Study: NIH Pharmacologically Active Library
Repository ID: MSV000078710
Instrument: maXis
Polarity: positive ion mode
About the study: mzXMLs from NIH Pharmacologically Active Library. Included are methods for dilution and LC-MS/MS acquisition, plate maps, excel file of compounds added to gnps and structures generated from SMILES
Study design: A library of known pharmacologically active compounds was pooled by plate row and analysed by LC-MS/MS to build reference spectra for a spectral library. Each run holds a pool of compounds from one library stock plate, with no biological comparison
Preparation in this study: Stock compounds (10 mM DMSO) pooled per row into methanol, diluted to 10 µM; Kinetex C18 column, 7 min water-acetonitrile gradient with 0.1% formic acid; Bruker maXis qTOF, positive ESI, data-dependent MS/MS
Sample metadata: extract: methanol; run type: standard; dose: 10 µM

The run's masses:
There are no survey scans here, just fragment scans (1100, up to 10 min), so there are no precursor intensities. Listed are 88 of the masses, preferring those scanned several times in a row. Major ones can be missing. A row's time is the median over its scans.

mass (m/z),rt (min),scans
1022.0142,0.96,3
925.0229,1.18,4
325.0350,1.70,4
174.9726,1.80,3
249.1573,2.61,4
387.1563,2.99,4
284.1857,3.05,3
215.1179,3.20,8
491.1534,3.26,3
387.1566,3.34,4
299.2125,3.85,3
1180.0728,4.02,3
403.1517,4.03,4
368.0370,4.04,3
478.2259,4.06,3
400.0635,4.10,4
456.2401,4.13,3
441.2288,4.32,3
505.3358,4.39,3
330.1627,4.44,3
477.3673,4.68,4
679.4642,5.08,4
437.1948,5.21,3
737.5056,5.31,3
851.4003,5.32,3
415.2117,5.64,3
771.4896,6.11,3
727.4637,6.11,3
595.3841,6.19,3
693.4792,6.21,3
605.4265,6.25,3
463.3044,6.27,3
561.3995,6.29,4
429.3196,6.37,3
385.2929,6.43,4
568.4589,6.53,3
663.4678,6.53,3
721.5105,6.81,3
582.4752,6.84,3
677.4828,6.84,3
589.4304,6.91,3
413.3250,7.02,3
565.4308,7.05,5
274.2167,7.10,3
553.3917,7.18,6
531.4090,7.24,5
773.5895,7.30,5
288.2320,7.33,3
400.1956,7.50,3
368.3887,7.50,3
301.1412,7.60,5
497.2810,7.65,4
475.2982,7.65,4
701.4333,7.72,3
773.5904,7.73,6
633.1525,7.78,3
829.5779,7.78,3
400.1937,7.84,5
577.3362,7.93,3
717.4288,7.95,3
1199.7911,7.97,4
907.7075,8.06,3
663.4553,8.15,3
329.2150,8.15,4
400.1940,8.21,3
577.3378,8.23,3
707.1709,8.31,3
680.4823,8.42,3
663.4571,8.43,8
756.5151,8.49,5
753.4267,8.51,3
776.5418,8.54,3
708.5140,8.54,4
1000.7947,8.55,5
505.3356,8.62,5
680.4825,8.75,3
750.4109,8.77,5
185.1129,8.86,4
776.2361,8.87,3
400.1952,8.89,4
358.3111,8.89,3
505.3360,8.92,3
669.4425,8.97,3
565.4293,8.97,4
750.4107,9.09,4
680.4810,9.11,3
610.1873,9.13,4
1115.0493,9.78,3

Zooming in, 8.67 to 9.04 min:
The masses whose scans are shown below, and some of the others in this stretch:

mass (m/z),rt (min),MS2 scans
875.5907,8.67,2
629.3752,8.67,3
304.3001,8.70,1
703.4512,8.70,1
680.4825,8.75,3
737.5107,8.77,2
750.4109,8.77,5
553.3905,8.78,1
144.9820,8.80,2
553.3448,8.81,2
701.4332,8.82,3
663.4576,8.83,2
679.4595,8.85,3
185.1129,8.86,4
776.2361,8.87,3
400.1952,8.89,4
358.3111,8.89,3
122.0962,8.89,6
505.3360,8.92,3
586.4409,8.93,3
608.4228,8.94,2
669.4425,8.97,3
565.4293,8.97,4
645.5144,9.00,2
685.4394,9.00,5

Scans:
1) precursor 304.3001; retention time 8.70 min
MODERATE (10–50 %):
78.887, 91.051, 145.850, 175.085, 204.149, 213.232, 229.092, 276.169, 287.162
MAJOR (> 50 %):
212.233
Tentative composition C21H38N+. Some main peaks are unassigned, so the spectrum may be mixed.

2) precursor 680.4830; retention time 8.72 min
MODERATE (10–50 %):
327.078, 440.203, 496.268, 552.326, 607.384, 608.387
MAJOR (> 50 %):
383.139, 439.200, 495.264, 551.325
Ion formula C42H67NO4P+; adduct and structure open.
Fragment ions: 608.387: C37H55NO4P+ loss of C5H12 | 607.384: C38H56O4P+ loss of C4H11N | 551.325: C34H48O4P+ loss of C8H19N | 495.264: C30H40O4P+ loss of C12H27N | 439.200: C26H32O4P+ | 383.139: C22H24O4P+

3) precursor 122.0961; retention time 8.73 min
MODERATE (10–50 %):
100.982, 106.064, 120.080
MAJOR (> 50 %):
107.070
Ion formula C8H12N+; adduct and structure open. This scan alone may not settle the call. Some main peaks are unassigned, so the spectrum may be mixed.

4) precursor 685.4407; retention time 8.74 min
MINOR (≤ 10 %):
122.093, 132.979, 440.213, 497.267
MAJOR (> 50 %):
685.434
Ion formula C42H63NaO4P+; adduct and structure open. Another ion of the same compound would help confirm this.

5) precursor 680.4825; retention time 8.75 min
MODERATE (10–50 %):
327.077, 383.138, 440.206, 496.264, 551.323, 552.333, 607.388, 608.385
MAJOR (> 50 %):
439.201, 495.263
[M+NH4]+ of C42H63O4P, probably Tris(2,4-di-tert-butylphenyl)phosphate, CC(C)(C)c1ccc(OP(=O)(Oc2ccc(C(C)(C)C)cc2C(C)(C)C)Oc2ccc(C(C)(C)C)cc2C(C)(C)C)c(C(C)(C)C)c1. Class: Organic phosphoric acids and derivatives.
Fragment ions: 608.385: C37H55NO4P+ loss of C5H12 | 607.388: C38H56O4P+ loss of C4H11N | 551.323: C34H48O4P+ loss of C8H19N | 495.263: C30H40O4P+ loss of C12H27N | 439.201: C26H32O4P+ | 383.138: C22H24O4P+
Chance of each structure for C42H63O4P [M+NH4]+: Tris(2,4-di-tert-butylphenyl)phosphate, CC(C)(C)c1ccc(OP(=O)(Oc2ccc(C(C)(C)C)cc2C(C)(C)C)Oc2ccc(C(C)(C)C)cc2C(C)(C)C)c(C(C)(C)C)c1 (83%) | not listed (17%)

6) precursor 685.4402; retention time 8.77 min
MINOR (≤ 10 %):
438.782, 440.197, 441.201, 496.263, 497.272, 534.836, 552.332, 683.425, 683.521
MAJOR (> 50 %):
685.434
Ion formula C42H63NaO4P+; adduct and structure open. Another ion of the same compound would help confirm this.

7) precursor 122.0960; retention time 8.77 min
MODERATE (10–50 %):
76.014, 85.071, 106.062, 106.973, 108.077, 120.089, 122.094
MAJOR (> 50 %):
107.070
Tentative composition C8H12N+. This scan alone may not settle the call. Some main peaks are unassigned, so the spectrum may be mixed.

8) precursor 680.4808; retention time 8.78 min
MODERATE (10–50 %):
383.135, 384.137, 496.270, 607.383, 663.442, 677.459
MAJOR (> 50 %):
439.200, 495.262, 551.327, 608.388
Tentative composition C42H67NO4P+. This scan alone may not settle the call.
Fragment ions: 608.388: C37H55NO4P+ loss of C5H12 | 607.383: C38H56O4P+ loss of C4H11N | 551.327: C34H48O4P+ loss of C8H19N | 495.262: C30H40O4P+ loss of C12H27N | 439.200: C26H32O4P+ | 384.137: C21H23NO4P+

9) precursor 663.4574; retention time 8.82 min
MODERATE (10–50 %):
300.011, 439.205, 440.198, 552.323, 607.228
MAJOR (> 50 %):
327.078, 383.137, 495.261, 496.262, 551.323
Ion formula C42H64O4P+; adduct and structure open. This scan alone may not settle the call. Some main peaks are unassigned, so the spectrum may be mixed.

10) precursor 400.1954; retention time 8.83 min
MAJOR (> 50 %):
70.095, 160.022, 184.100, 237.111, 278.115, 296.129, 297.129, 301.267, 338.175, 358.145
[M+H]+ of C23H29NO3S, probably CCCOC(=O)c1c(-c2ccccc2)nc(CC)c(C(=O)SCC)c1CCC.
Fragment ions: 358.145: C20H24NO3S+ loss of C3H6 | 297.129: C19H21OS+ loss of C4H9NO2 | 278.115: C18H16NO2+ | 160.022: C9H6NS+
Chance of each structure for C23H29NO3S [M+H]+: CCCOC(=O)c1c(-c2ccccc2)nc(CC)c(C(=O)SCC)c1CCC (83%) | not listed (17%)

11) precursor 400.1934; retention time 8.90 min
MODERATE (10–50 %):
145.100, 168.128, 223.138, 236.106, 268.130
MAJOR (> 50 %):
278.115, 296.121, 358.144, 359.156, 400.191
[M+H]+ of C23H29NO3S; a weak lead is CCCOC(=O)c1c(-c2ccccc2)nc(CC)c(C(=O)SCC)c1CCC or something close to it.
Fragment ions: 400.191: C23H30NO3S+ (precursor) | 358.144: C20H24NO3S+ loss of C3H6 | 278.115: C18H16NO2+ | 268.130: C17H18NO2+ loss of C6H12OS | 236.106: C16H14NO+ loss of C7H16O2S | 145.100: C11H13+
Chance of each structure for C23H29NO3S [M+H]+: CCCOC(=O)c1c(-c2ccccc2)nc(CC)c(C(=O)SCC)c1CCC (43%) | not listed (57%)

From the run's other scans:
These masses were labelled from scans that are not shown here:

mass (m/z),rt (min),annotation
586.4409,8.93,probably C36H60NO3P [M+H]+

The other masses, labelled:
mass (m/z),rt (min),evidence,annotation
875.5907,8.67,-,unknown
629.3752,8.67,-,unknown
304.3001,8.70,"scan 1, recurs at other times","tentatively C21H38N+ (the spectrum may be mixed) (perhaps background, or a peak's tail)"
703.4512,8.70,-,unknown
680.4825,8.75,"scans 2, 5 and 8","likely Tris(2,4-di-tert-butylphenyl)phosphate, C42H63O4P [M+NH4]+, usually a lab contaminant"
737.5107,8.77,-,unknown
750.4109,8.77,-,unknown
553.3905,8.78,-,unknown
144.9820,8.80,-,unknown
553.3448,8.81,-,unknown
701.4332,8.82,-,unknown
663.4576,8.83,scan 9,probably C42H64O4P+ (the spectrum may be mixed)
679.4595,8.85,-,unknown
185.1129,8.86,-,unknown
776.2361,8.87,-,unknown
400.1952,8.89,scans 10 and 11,"likely CCCOC(=O)c1c(-c2ccccc2)nc(CC)c(C(=O)SCC)c1CCC, C23H29NO3S [M+H]+"
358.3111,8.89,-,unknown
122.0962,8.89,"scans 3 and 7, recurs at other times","probably C8H12N+ (the spectrum may be mixed) (perhaps background, or a peak's tail)"
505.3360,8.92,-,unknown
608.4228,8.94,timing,probably [M+Na]+ of the molecule that gives 586.4409 (C36H60NO3P)
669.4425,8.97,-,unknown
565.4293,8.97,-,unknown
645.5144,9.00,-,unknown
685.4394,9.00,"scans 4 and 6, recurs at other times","probably C42H63NaO4P+ (perhaps background, or a peak's tail)"

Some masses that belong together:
- At 8.93 min, 2 masses probably come from one molecule, C36H60NO3P: 586.4409 [M+H]+ and 608.4228 [M+Na]+.